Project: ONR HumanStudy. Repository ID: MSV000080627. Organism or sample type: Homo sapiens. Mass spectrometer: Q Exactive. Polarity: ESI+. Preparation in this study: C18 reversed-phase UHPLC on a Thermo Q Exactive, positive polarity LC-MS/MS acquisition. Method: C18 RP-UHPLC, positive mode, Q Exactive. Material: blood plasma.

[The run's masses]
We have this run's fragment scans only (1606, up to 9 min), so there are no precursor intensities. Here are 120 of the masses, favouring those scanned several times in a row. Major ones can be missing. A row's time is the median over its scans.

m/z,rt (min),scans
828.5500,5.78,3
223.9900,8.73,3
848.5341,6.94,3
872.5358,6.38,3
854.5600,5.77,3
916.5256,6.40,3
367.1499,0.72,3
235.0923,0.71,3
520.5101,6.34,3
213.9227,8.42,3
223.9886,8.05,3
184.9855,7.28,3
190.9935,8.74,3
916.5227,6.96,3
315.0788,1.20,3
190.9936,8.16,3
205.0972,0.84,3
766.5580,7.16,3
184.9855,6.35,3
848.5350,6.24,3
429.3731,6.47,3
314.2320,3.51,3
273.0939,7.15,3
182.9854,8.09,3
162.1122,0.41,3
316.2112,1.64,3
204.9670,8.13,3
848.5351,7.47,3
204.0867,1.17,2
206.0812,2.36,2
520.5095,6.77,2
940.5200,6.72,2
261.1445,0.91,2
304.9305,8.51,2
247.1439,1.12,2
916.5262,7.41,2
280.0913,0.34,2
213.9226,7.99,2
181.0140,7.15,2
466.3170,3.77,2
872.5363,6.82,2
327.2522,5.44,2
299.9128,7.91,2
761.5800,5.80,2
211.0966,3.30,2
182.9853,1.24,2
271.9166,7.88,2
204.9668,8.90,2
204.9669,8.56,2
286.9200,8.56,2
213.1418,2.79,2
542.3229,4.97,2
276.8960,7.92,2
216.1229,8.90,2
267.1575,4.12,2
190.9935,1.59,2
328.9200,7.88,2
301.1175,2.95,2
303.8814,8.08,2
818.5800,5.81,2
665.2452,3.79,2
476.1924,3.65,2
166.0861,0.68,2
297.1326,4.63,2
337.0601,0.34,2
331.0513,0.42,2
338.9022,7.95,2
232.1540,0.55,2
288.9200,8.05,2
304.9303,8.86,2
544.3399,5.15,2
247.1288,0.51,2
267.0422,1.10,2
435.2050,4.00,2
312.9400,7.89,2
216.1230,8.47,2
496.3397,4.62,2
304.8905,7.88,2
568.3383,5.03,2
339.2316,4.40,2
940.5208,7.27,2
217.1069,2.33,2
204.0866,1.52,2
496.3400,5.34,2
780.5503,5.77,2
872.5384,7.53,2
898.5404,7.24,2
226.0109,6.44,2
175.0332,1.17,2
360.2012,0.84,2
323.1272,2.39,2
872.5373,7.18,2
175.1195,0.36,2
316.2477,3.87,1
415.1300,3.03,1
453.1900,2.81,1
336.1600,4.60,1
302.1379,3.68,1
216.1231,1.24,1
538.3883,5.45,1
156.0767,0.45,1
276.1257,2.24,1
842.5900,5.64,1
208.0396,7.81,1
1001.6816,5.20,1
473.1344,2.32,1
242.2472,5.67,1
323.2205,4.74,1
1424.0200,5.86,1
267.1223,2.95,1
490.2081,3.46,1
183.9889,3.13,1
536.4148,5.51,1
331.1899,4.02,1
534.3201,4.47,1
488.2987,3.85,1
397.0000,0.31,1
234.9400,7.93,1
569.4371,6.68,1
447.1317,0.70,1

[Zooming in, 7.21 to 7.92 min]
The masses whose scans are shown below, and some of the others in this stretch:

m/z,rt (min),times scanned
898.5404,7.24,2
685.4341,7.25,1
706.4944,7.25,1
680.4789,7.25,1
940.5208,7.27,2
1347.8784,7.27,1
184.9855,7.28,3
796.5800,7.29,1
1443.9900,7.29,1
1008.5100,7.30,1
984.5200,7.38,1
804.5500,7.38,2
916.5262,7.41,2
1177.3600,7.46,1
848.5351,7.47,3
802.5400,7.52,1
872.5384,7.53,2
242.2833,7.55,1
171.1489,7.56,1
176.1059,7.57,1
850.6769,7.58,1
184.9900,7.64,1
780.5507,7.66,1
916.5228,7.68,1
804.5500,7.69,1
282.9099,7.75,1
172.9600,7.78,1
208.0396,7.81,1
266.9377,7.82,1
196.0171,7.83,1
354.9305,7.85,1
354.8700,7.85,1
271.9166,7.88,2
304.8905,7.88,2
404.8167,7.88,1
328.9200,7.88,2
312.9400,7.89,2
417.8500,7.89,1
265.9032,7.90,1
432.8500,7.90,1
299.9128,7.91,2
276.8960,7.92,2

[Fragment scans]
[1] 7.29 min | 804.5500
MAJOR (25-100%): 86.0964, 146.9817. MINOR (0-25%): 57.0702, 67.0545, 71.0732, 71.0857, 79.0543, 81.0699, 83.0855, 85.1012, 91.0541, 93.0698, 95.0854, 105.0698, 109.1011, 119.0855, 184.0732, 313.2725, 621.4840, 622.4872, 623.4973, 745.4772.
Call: Ion C44H80NNaO8P+, likely [M+Na]+ of C44H80NO8P; structure open. Class: Glycerophospholipids.
Annotated peaks:
57.0702 C4H9+
67.0545 C5H7+
71.0857 C5H11+
81.0699 C6H9+
86.0964 C5H12N+
91.0541 C7H7+
95.0854 C7H11+
146.9817 C2H5NaO4P+
313.2725 C19H37O3+
745.4772 C41H71NaO8P+

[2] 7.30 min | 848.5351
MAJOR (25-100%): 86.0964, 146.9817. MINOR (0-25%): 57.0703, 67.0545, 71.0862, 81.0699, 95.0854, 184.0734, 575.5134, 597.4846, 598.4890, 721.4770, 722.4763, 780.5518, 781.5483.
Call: Best ion formula, uncertain: C45H80NNaO10P+. This ion alone may not settle the call.
Annotated peaks:
57.0703 C4H9+
67.0545 C5H7+
81.0699 C6H9+
86.0964 C5H12N+
95.0854 C7H11+
146.9817 C2H5NaO4P+

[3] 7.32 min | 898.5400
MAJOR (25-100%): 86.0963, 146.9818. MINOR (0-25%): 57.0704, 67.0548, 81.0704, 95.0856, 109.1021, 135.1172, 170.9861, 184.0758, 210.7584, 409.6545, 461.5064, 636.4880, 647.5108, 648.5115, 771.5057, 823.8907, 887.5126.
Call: Low-mass fragments fit 95.0856 C7H11+, 86.0963 C5H12N+.

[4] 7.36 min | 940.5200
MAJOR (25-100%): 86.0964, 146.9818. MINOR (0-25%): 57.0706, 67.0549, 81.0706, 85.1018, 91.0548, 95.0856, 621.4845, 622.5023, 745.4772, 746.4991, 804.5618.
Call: Low-mass fragments fit 86.0964 C5H12N+, 81.0706 C6H9+. Often a marker: 86.0964 (leucine or isoleucine immonium); isomers are possible.

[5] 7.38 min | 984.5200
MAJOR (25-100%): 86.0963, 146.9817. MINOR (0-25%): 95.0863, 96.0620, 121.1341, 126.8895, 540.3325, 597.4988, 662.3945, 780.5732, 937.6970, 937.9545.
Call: Low-mass fragments fit 95.0863 C7H11+, 86.0963 C5H12N+. Often a marker: 86.0963 (leucine or isoleucine immonium); isomers are possible.

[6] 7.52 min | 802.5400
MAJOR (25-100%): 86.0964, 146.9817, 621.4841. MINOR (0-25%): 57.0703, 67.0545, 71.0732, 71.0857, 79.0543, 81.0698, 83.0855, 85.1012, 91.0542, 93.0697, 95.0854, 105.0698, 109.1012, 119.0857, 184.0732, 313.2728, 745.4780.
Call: Ion C44H78NNaO8P+, likely [M+Na]+ of C44H78NO8P; structure open. A better scan would help confirm this.
Annotated peaks:
57.0703 C4H9+
67.0545 C5H7+
71.0857 C5H11+
81.0698 C6H9+
86.0964 C5H12N+
91.0542 C7H7+
95.0854 C7H11+
119.0857 C9H11+
146.9817 C2H5NaO4P+
313.2728 C19H37O3+
745.4780 C41H71NaO8P+

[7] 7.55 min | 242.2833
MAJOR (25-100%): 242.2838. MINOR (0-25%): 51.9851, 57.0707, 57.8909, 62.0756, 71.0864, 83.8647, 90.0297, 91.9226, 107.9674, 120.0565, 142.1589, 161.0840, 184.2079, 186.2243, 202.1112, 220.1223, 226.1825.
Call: Composition C16H36N+; not identified further. A better scan would help confirm this.

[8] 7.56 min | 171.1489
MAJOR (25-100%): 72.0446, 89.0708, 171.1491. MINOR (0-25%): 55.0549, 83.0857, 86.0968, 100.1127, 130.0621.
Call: Ion C9H19N2O+, likely [M+H]+ of C9H18N2O; structure open.
Ranked candidates for C9H18N2O [M+H]+:
28% 3-Cyclohexyl-1,1-dimethylurea, CN(C)C(=O)NC1CCCCC1
72% something else
Annotated peaks:
55.0549 C4H7+
72.0446 C3H6NO+
83.0857 C6H11+
86.0968 C5H12N+
89.0708 C3H9N2O+
171.1491 precursor

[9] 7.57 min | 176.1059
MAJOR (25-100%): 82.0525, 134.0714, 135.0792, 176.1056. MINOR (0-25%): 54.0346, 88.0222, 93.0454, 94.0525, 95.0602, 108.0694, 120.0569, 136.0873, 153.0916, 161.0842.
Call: Best ion formula, uncertain: C11H14NO+. A better scan would help confirm this.

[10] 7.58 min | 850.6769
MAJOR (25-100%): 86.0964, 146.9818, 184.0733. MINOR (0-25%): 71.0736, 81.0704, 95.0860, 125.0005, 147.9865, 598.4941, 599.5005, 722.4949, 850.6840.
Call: Best ion formula, uncertain: C47H94N3NaO6P+. This ion alone may not settle the call.
Annotated peaks:
81.0704 C6H9+
86.0964 C5H12N+
146.9818 C2H5NaO4P+
850.6840 precursor

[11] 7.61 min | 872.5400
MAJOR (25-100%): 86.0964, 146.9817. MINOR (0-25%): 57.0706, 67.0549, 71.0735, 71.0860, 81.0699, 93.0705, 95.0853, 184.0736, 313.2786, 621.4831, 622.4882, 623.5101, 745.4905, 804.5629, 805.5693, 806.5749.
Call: Low-mass fragments fit 95.0853 C7H11+, 86.0964 C5H12N+, 81.0699 C6H9+, 67.0549 C5H7+, 57.0706 C4H9+.

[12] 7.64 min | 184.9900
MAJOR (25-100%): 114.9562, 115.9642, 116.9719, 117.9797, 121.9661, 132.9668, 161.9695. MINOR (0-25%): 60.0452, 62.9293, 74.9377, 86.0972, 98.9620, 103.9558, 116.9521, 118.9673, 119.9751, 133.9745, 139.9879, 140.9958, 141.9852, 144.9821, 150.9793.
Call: Likely inorganic or metal-containing ion.

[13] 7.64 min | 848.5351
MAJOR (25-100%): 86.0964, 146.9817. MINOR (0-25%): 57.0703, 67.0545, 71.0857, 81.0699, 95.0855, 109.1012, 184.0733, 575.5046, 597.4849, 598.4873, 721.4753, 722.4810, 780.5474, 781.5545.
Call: Best ion formula, uncertain: C45H80NNaO10P+. This ion alone may not settle the call.
Annotated peaks:
57.0703 C4H9+
67.0545 C5H7+
71.0857 C5H11+
81.0699 C6H9+
86.0964 C5H12N+
95.0855 C7H11+
109.1012 C8H13+
146.9817 C2H5NaO4P+

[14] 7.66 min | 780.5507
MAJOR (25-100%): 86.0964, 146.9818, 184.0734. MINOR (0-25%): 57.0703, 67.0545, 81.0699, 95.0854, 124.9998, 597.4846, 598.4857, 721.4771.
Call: A weak lead: PC 36:5, C44H78NO8P, [M+H]+.
Annotated peaks:
81.0699 C6H9+
86.0964 C5H12N+
95.0854 C7H11+
124.9998 C2H6O4P+
184.0734 C5H15NO4P+

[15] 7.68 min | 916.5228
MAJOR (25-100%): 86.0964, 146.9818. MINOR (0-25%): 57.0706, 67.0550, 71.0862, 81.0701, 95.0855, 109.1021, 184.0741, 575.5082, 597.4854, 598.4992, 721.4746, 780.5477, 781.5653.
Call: Low-mass fragments fit 109.1021 C8H13+, 95.0855 C7H11+, 86.0964 C5H12N+, 81.0701 C6H9+.

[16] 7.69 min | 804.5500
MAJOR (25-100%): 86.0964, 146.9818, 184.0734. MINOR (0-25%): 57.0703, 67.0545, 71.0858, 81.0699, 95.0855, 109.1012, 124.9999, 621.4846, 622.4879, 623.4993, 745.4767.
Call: Best ion formula, uncertain: C44H80NNaO8P+.
Annotated peaks:
57.0703 C4H9+
67.0545 C5H7+
81.0699 C6H9+
86.0964 C5H12N+
95.0855 C7H11+
146.9818 C2H5NaO4P+

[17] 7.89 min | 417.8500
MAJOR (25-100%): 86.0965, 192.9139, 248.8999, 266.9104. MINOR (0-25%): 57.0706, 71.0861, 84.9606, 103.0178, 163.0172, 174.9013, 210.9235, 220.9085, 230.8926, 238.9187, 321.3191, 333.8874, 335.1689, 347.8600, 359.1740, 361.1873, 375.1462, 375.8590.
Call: Likely inorganic or metal-containing ion.

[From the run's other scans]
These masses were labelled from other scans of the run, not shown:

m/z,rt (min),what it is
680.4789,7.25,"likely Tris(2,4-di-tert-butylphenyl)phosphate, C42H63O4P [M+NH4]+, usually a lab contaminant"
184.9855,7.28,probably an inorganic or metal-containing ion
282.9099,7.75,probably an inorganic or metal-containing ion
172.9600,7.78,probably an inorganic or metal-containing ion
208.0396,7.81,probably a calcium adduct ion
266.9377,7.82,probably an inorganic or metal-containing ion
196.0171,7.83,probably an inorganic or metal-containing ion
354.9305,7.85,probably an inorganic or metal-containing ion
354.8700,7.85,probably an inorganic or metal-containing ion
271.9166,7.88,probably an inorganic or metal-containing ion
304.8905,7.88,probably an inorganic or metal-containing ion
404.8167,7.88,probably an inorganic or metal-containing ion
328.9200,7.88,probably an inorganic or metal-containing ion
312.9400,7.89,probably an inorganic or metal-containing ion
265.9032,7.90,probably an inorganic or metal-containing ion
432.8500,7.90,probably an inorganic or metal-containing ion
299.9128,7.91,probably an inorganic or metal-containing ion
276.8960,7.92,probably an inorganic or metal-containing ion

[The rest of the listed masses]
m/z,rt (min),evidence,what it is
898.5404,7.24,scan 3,unknown
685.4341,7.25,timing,"probably [M+Na]+ of the molecule that gives 680.4789 (likely Tris(2,4-di-tert-butylphenyl)phosphate), usually a lab contaminant"
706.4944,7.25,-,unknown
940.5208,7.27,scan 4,unknown
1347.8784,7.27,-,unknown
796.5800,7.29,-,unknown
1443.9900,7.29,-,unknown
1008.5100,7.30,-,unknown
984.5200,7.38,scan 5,unknown
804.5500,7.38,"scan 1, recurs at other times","probably C44H80NO8P [M+Na]+ (perhaps background, or a peak's tail)"
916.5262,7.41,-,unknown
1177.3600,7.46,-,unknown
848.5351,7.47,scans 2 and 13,tentatively C45H80NNaO10P+
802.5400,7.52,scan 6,probably C44H78NO8P [M+Na]+
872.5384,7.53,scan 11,unknown
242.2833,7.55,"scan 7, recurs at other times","probably C16H36N+ (perhaps background, or a peak's tail)"
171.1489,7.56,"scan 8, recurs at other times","probably C9H18N2O [M+H]+ (perhaps background, or a peak's tail)"
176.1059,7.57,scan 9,tentatively C11H14NO+
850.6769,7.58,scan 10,tentatively C47H94N3NaO6P+
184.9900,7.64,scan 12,probably an inorganic or metal-containing ion
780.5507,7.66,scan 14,"tentatively PC 36:5, C44H78NO8P [M+H]+"
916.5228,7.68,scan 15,unknown
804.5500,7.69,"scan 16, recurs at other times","tentatively C44H80NNaO8P+ (perhaps background, or a peak's tail)"
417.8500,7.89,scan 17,probably an inorganic or metal-containing ion

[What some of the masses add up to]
- At 7.25 min, 2 masses probably come from one molecule, likely Tris(2,4-di-tert-butylphenyl)phosphate (C42H63O4P), usually a lab contaminant: 680.4789 [M+NH4]+ and 685.4341 [M+Na]+.